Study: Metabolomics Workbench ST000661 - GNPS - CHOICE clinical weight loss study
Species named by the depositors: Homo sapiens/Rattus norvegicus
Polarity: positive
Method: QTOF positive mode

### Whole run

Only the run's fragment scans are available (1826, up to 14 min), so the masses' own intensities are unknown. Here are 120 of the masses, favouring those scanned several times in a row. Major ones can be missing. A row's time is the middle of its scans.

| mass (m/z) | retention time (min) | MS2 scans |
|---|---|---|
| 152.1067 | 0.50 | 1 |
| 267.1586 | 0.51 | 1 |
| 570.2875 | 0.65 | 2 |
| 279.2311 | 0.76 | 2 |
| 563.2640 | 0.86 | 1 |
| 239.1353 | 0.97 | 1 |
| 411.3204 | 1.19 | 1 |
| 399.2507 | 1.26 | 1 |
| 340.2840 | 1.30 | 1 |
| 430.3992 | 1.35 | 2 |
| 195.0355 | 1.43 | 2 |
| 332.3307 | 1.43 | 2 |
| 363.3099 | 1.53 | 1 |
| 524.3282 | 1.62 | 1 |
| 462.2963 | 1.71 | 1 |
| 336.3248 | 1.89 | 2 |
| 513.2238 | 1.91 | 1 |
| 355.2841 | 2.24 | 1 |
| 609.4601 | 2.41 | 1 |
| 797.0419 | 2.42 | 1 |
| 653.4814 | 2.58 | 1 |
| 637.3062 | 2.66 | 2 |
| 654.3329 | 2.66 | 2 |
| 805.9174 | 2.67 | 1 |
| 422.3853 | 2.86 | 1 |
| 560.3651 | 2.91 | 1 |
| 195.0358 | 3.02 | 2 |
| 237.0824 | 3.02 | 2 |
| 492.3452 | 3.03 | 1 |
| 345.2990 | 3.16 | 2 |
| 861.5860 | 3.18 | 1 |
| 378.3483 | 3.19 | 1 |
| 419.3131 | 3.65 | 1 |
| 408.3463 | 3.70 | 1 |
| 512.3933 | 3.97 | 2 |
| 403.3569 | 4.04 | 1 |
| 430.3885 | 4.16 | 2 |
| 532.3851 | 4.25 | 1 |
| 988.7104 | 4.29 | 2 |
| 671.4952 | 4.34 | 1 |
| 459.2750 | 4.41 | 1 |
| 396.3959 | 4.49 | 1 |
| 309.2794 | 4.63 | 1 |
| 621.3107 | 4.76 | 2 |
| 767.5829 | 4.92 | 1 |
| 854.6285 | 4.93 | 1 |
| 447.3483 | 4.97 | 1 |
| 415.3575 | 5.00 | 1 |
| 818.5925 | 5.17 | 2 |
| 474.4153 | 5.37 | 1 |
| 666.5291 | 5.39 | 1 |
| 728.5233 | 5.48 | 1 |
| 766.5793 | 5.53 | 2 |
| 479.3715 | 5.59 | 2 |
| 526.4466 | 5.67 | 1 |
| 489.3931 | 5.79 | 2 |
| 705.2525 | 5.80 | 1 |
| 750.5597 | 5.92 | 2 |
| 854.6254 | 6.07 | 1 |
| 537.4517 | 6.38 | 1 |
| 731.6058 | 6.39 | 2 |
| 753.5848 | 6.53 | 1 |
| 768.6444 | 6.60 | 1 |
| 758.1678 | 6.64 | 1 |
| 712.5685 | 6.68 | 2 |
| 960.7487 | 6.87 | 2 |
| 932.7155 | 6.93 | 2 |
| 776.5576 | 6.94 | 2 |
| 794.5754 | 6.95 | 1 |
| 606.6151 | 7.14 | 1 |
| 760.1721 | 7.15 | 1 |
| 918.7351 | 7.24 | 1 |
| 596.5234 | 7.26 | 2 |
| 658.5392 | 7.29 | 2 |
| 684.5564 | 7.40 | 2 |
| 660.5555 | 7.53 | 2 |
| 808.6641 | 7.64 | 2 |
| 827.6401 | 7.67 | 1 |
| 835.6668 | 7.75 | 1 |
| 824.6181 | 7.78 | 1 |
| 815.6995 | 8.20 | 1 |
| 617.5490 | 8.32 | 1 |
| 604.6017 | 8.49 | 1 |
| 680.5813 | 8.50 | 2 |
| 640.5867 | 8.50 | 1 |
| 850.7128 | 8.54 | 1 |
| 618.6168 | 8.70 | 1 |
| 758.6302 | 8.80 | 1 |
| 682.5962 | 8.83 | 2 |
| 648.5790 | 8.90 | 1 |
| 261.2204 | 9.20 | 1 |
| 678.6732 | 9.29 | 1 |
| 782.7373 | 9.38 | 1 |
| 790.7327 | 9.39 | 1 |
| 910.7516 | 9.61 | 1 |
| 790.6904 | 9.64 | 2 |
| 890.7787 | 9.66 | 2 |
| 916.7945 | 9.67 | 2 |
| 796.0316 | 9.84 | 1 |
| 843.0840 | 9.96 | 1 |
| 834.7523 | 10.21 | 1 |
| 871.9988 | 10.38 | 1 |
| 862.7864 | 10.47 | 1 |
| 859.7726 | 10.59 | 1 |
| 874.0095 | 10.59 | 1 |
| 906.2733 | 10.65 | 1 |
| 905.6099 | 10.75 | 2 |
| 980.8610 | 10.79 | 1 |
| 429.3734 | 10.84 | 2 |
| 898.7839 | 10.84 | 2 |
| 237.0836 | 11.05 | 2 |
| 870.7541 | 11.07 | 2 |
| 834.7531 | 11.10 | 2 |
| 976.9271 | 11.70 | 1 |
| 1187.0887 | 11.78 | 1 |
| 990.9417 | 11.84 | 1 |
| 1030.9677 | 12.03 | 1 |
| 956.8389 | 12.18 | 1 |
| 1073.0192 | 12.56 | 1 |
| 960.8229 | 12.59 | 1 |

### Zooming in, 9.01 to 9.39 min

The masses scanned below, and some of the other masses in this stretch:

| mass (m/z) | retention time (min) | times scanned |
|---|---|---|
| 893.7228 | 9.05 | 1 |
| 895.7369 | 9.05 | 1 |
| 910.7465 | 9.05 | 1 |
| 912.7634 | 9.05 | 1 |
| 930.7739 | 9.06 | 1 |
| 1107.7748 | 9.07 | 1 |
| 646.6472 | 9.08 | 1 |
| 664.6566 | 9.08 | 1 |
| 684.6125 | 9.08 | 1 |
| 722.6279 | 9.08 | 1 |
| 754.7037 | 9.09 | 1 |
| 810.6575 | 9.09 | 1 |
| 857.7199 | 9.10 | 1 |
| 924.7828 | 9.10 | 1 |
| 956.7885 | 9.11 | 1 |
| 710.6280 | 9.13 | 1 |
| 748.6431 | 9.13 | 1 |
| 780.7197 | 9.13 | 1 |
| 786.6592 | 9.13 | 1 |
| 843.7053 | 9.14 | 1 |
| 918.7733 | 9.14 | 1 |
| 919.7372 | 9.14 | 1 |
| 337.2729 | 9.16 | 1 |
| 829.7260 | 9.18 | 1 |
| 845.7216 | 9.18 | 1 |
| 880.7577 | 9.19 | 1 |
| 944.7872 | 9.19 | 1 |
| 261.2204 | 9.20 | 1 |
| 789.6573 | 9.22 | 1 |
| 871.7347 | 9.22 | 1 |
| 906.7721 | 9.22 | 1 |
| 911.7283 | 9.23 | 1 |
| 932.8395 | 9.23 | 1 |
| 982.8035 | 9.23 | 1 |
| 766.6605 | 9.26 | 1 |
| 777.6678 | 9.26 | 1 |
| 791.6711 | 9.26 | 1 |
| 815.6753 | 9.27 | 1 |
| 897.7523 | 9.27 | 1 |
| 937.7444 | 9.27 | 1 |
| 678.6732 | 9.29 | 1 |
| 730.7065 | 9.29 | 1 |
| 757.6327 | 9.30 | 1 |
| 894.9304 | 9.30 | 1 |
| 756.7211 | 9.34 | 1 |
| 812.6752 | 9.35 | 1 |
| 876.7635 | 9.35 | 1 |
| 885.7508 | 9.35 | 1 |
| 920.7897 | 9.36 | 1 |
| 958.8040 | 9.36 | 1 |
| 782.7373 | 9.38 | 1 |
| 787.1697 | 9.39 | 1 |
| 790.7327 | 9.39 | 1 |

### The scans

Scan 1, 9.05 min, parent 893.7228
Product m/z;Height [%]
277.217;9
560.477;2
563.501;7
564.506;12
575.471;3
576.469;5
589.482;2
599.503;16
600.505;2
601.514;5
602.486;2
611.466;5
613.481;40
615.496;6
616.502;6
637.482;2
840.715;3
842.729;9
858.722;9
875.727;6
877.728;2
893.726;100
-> Ion formula probably C57H97O7+.
Assigned peaks:
  277.217 C18H29O2+
  563.501 C36H67O4+
  589.482 C37H65O5+
  599.503 C39H67O4+
  611.466 C39H63O5+
  613.481 C39H65O5+
  615.496 C39H67O5+
  637.482 C41H65O5+
  893.726 precursor

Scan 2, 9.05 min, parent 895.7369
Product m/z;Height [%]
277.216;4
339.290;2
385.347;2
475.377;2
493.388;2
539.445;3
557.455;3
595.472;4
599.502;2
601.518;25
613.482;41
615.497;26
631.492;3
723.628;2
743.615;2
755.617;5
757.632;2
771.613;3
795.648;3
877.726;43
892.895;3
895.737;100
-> Ion formula probably C57H99O7+.
Assigned peaks:
  277.216 C18H29O2+
  339.290 C21H39O3+
  385.347 C27H45O+
  475.377 C30H51O4+
  493.388 C30H53O5+
  539.445 C36H59O3+
  557.455 C36H61O4+
  595.472 C39H63O4+
  599.502 C39H67O4+
  601.518 C39H69O4+
  613.482 C39H65O5+
  615.497 C39H67O5+
  631.492 C39H67O6+
  723.628 C48H83O4+
  743.615 C47H83O6+
  755.617 C48H83O6+
  757.632 C48H85O6+
  771.613 C48H83O7+
  795.648 C51H87O6+
  877.726 C57H97O6+ (loss of H2O)
  895.737 precursor

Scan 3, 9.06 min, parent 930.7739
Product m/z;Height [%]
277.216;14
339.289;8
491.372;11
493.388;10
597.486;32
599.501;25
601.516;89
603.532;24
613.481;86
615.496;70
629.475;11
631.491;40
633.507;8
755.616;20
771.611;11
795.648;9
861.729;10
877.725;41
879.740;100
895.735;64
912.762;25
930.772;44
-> Ion formula C57H104NO8+; adduct and structure open. Class: Glycerolipids.
Assigned peaks:
  277.216 C18H29O2+
  339.289 C21H39O3+
  491.372 C30H51O5+
  493.388 C30H53O5+
  597.486 C39H65O4+
  599.501 C39H67O4+
  601.516 C39H69O4+
  603.532 C39H71O4+
  613.481 C39H65O5+
  615.496 C39H67O5+
  629.475 C39H65O6+
  631.491 C39H67O6+
  633.507 C39H69O6+
  755.616 C48H83O6+
  771.611 C48H83O7+
  877.725 C57H97O6+ (loss of 2 H2O + NH3)
  895.735 C57H99O7+ (loss of H2O + NH3)
  912.762 C57H102NO7+ (loss of H2O)
  930.772 precursor

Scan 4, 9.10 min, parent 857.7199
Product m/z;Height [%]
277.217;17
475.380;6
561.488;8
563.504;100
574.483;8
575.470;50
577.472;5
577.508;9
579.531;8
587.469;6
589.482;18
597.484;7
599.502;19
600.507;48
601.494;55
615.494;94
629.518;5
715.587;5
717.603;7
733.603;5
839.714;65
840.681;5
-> Ion formula probably C54H97O7+. This ion alone may not settle the call.
Assigned peaks:
  277.217 C18H29O2+
  475.380 C30H51O4+
  561.488 C36H65O4+
  563.504 C36H67O4+
  575.470 C36H63O5+
  579.531 C37H71O4+
  587.469 C37H63O5+
  589.482 C37H65O5+
  597.484 C39H65O4+
  599.502 C39H67O4+
  629.518 C40H69O5+
  715.587 C45H79O6+
  717.603 C45H81O6+
  839.714 C54H95O6+ (loss of H2O)

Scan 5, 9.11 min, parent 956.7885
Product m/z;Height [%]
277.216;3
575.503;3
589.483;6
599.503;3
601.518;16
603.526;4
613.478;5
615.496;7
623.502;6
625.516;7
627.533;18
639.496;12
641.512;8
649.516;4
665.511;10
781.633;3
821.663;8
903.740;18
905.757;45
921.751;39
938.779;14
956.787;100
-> Ion formula probably C59H106NO8+.
Assigned peaks:
  277.216 C18H29O2+
  575.503 C37H67O4+
  589.483 C37H65O5+
  599.503 C39H67O4+
  601.518 C39H69O4+
  615.496 C39H67O5+
  623.502 C41H67O4+
  625.516 C41H69O4+
  627.533 C41H71O4+
  639.496 C41H67O5+
  641.512 C41H69O5+
  781.633 C50H85O6+
  903.740 C59H99O6+ (loss of 2 H2O + NH3)
  921.751 C59H101O7+ (loss of H2O + NH3)
  938.779 C59H104NO7+ (loss of H2O)
  956.787 precursor

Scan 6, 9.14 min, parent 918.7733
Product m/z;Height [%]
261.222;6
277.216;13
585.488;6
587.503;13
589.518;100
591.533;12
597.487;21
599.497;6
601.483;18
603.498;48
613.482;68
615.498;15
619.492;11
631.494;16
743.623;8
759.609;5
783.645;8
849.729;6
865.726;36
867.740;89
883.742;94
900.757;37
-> Ion formula probably C56H104NO8+.
Assigned peaks:
  261.222 C18H29O+
  277.216 C18H29O2+
  585.488 C38H65O4+
  587.503 C38H67O4+
  589.518 C38H69O4+
  591.533 C38H71O4+
  601.483 C38H65O5+
  603.498 C38H67O5+
  615.498 C39H67O5+
  619.492 C38H67O6+
  631.494 C39H67O6+
  743.623 C47H83O6+
  865.726 C56H97O6+ (loss of 2 H2O + NH3)
  883.742 C56H99O7+ (loss of H2O + NH3)

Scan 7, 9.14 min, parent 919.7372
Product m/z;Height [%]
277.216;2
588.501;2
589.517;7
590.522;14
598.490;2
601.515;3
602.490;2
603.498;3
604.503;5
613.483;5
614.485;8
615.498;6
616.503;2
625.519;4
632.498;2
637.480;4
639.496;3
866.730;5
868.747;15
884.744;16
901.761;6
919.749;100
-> Ion formula probably C59H99O7+. This ion alone may not settle the call.

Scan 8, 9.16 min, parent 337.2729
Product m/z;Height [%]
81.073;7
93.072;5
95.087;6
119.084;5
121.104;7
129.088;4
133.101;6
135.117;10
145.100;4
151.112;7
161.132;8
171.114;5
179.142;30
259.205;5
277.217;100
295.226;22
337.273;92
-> Probably FA 21:3;O, C21H36O3, as [M+H]+.
Assigned peaks:
  133.101 C10H13+
  135.117 C10H15+
  151.112 C10H15O+
  161.132 C12H17+
  259.205 C18H27O+
  277.217 C18H29O2+ (loss of C3H8O)
  295.226 C18H31O3+ (loss of C3H6)
  337.273 precursor

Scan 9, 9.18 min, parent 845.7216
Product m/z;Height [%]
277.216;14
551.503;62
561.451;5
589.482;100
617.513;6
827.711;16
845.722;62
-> Ion formula probably C53H97O7+.
Assigned peaks:
  277.216 C18H29O2+
  551.503 C35H67O4+
  561.451 C35H61O5+
  589.482 C37H65O5+
  617.513 C39H69O5+
  827.711 C53H95O6+ (loss of H2O)
  845.722 precursor

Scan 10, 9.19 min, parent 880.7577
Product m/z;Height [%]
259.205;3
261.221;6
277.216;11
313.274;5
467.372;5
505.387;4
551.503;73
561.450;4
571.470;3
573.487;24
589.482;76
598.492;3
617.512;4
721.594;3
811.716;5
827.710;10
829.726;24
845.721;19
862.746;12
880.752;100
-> Precursor loses H2O to 862.746, H2O + NH3 to 845.721. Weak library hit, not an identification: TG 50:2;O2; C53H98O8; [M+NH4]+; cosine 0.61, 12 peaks.

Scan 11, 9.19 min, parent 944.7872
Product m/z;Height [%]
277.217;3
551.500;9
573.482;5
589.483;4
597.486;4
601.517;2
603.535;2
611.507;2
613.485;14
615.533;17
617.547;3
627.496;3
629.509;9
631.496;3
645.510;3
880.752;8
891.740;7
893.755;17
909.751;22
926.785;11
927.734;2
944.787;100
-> Ion formula probably C58H106NO8+.
Assigned peaks:
  277.217 C18H29O2+
  589.483 C37H65O5+
  597.486 C39H65O4+
  601.517 C39H69O4+
  603.535 C39H71O4+
  611.507 C40H67O4+
  613.485 C39H65O5+
  615.533 C40H71O4+
  617.547 C40H73O4+
  627.496 C40H67O5+
  631.496 C39H67O6+
  645.510 C40H69O6+
  880.752 C57H100O6+•
  891.740 C58H99O6+ (loss of 2 H2O + NH3)
  909.751 C58H101O7+ (loss of H2O + NH3)
  926.785 C58H104NO7+ (loss of H2O)
  944.787 precursor

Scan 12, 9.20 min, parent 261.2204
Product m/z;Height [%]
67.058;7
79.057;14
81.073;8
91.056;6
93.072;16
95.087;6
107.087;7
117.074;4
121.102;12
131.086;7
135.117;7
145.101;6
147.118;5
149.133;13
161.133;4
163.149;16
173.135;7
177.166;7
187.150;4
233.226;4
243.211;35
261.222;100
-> Tentatively the lipid FA 18:3 (C18H30O2, [M+H-H2O]+).
Assigned peaks:
  121.102 C9H13+
  131.086 C10H11+
  135.117 C10H15+
  145.101 C11H13+
  147.118 C11H15+
  149.133 C11H17+
  161.133 C12H17+
  163.149 C12H19+ (loss of C6H10O)
  233.226 C17H29+ (loss of CO)
  243.211 C18H27+ (loss of H2O)
  261.222 precursor

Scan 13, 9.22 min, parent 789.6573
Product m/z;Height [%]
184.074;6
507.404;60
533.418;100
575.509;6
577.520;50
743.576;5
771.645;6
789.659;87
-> Ion formula probably C49H89O7+.
Assigned peaks:
  507.404 C31H55O5+
  533.418 C33H57O5+
  577.520 C37H69O4+
  789.659 precursor

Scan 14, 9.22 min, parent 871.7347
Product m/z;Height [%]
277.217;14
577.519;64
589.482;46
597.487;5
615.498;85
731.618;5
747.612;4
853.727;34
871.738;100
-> Ion formula probably C55H99O7+.
Assigned peaks:
  277.217 C18H29O2+
  577.519 C37H69O4+
  589.482 C37H65O5+
  597.487 C39H65O4+
  615.498 C39H67O5+
  731.618 C46H83O6+
  747.612 C46H83O7+
  853.727 C55H97O6+ (loss of H2O)
  871.738 precursor

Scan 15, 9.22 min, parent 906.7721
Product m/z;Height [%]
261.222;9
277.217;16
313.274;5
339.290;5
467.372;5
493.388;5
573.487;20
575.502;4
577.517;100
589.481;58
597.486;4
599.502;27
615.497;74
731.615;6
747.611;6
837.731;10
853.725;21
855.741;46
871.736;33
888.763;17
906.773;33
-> Level 3: C55H100O8 | [M+NH4]+ | TG 52:3;O2 or isomer. Sum composition; the individual chains are not resolved. Belongs to triacylglycerol.
Assigned peaks:
  261.222 C18H29O+
  277.217 C18H29O2+
  313.274 C19H37O3+
  339.290 C21H39O3+
  573.487 C37H65O4+
  575.502 C37H67O4+
  577.517 C37H69O4+
  589.481 C37H65O5+
  888.763 C55H102NO7+ (loss of H2O)
  906.773 precursor

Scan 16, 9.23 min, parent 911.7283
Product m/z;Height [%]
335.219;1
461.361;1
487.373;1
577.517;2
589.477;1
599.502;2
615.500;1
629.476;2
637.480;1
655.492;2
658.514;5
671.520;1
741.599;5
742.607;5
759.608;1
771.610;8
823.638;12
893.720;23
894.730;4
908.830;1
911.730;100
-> Appears at about the same time as scan 15, and together they fit one molecule, C55H100O8, as [M+NH4]+ there and [M+Na]+ here. That would make the ion C55H100NaO8+.
Assigned peaks:
  335.219 C18H32NaO4+
  487.373 C29H52NaO4+
  589.477 C35H66NaO5+
  637.480 C39H66NaO5+
  655.492 C39H68NaO6+
  671.520 C40H72NaO6+
  759.608 C45H84NaO7+
  823.638 C50H88NaO7+ (loss of C5H12O)
  893.720 C55H98NaO7+ (loss of H2O)
  894.730 C55H99NaO7+•
  911.730 precursor

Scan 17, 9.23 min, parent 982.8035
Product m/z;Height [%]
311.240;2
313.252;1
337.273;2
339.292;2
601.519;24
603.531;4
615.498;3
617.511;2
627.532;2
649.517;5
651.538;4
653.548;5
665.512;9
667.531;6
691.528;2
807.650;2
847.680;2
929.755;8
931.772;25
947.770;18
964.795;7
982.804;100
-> Precursor loses H2O to 964.795, H2O + NH3 to 947.770.

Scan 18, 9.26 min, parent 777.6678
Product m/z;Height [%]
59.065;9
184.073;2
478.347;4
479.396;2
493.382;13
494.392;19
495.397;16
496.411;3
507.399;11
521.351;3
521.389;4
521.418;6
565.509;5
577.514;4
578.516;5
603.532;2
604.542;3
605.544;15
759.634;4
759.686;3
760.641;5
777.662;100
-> Precursor loses NH3 to 760.641.

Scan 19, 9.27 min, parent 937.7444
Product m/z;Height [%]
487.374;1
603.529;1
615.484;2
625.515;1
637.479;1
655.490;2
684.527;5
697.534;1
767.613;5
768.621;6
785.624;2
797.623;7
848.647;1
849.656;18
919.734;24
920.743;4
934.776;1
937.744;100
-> Ion formula probably C57H102NaO8+.
Assigned peaks:
  487.374 C29H52NaO4+
  603.529 C37H72NaO4+
  625.515 C39H70NaO4+
  637.479 C39H66NaO5+
  684.527 C41H73NaO6+•
  697.534 C42H74NaO6+
  767.613 C47H84NaO6+
  768.621 C47H85NaO6+•
  785.624 C47H86NaO7+
  797.623 C48H86NaO7+
  849.656 C52H90NaO7+ (loss of C5H12O)
  919.734 C57H100NaO7+ (loss of H2O)
  920.743 C57H101NaO7+•
  937.744 precursor

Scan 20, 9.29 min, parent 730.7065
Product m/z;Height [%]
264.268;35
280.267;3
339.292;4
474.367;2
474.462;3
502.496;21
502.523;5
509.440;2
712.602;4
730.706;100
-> Formula candidates: C48H92NO3+, score 0.46.

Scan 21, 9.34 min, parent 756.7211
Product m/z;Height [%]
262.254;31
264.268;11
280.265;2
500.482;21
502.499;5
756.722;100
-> Tentatively the lipid Cer 50:4;O2 (C50H93NO3, [M+H]+).
Assigned peaks:
  262.254 C18H32N+
  264.268 C18H34N+
  280.265 C18H34NO+
  500.482 C34H62NO+
  502.499 C34H64NO+
  756.722 precursor

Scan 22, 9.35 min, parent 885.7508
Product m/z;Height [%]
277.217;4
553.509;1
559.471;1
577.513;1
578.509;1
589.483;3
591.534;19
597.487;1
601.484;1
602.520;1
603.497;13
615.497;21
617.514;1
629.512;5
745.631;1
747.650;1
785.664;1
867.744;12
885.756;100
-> Ion formula probably C56H101O7+.
Assigned peaks:
  277.217 C18H29O2+
  559.471 C36H63O4+
  589.483 C37H65O5+
  591.534 C38H71O4+
  597.487 C39H65O4+
  601.484 C38H65O5+
  603.497 C38H67O5+
  615.497 C39H67O5+
  617.514 C39H69O5+
  629.512 C40H69O5+
  745.631 C47H85O6+
  747.650 C47H87O6+
  785.664 C50H89O6+
  867.744 C56H99O6+ (loss of H2O)
  885.756 precursor

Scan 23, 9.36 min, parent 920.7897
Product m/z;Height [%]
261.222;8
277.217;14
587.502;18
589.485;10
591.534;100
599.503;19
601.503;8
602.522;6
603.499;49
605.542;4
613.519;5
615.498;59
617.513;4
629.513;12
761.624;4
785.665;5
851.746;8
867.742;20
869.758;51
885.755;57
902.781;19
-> Ion formula probably C56H106NO8+.
Assigned peaks:
  261.222 C18H29O+
  277.217 C18H29O2+
  587.502 C38H67O4+
  589.485 C37H65O5+
  591.534 C38H71O4+
  601.503 C35H69O7+
  603.499 C38H67O5+
  617.513 C39H69O5+
  867.742 C56H99O6+ (loss of 2 H2O + NH3)
  885.755 C56H101O7+ (loss of H2O + NH3)
  902.781 C56H104NO7+ (loss of H2O)

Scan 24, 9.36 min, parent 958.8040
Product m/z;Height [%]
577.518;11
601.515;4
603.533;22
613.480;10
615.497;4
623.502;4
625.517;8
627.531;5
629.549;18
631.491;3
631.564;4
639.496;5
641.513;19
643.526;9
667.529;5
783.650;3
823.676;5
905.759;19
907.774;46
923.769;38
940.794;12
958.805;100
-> Ion formula probably C59H108NO8+.
Assigned peaks:
  577.518 C37H69O4+
  603.533 C39H71O4+
  613.480 C39H65O5+
  615.497 C39H67O5+
  625.517 C41H69O4+
  627.531 C41H71O4+
  629.549 C41H73O4+
  631.491 C39H67O6+
  631.564 C41H75O4+
  641.513 C41H69O5+
  643.526 C41H71O5+
  783.650 C50H87O6+
  905.759 C59H101O6+ (loss of 2 H2O + NH3)
  923.769 C59H103O7+ (loss of H2O + NH3)
  940.794 C59H106NO7+ (loss of H2O)
  958.805 precursor

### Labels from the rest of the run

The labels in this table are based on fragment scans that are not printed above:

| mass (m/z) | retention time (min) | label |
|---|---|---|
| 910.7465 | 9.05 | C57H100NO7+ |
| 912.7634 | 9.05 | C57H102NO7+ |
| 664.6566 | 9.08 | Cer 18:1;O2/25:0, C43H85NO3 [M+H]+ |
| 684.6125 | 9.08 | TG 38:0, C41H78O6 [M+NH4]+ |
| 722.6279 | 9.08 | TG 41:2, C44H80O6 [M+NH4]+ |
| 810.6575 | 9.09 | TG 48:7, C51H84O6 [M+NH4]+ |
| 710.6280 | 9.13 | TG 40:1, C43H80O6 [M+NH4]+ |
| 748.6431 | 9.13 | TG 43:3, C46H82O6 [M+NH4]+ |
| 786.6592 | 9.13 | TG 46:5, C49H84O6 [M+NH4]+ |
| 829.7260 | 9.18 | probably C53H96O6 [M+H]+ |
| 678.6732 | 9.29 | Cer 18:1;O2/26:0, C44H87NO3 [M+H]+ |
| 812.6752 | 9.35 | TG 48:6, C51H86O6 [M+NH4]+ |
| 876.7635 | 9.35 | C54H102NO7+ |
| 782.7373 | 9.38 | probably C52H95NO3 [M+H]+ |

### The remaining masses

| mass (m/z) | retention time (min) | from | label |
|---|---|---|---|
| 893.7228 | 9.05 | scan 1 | tentatively C57H97O7+ |
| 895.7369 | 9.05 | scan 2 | tentatively C57H99O7+ |
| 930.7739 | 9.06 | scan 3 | C57H104NO8+ |
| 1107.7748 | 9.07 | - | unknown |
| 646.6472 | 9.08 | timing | probably [M+H-H2O]+ of the molecule that gives 664.6566 (Cer 18:1;O2/25:0) |
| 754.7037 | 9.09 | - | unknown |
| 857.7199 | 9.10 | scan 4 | tentatively C54H97O7+ |
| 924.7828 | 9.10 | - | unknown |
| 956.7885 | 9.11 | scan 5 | tentatively C59H106NO8+ |
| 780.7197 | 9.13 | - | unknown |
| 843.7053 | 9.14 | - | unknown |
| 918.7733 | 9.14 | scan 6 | tentatively C56H104NO8+ |
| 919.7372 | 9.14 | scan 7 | tentatively C59H99O7+ |
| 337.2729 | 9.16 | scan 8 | likely FA 21:3;O, C21H36O3 [M+H]+ |
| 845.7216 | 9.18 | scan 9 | tentatively C53H97O7+ |
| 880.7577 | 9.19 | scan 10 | unknown |
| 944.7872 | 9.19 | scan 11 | tentatively C58H106NO8+ |
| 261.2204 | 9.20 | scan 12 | tentatively FA 18:3, C18H30O2 [M+H-H2O]+ |
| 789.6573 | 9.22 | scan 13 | tentatively C49H89O7+ |
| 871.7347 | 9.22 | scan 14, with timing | probably [M+H-H2O]+ of the molecule that gives 906.7721 (tentatively TG 52:3;O2 or an isomer) |
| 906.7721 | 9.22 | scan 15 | tentatively TG 52:3;O2 or an isomer, C55H100O8 [M+NH4]+ |
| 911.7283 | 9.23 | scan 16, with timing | probably [M+Na]+ of the molecule that gives 906.7721 (tentatively TG 52:3;O2 or an isomer) |
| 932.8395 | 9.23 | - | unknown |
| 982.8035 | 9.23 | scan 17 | unknown |
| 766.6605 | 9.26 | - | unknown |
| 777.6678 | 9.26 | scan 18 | unknown |
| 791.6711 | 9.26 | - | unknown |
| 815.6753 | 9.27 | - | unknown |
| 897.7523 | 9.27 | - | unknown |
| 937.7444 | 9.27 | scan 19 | tentatively C57H102NaO8+ |
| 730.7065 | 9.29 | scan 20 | unknown |
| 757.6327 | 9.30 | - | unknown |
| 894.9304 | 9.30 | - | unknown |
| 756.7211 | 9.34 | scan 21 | tentatively Cer 50:4;O2, C50H93NO3 [M+H]+ |
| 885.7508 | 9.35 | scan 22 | tentatively C56H101O7+ |
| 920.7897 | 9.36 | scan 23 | tentatively C56H106NO8+ |
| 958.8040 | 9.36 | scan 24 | tentatively C59H108NO8+ |
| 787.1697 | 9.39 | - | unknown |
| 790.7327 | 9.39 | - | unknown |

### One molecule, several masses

- At 9.08 min, 2 masses probably come from one molecule, Cer 18:1;O2/25:0 (C43H85NO3): 664.6566 [M+H]+ and 646.6472 [M+H-H2O]+.
- At 9.22 min, 3 masses probably come from one molecule, tentatively TG 52:3;O2 or an isomer (C55H100O8): 906.7721 [M+NH4]+, 911.7283 [M+Na]+ and 871.7347 [M+H-H2O]+.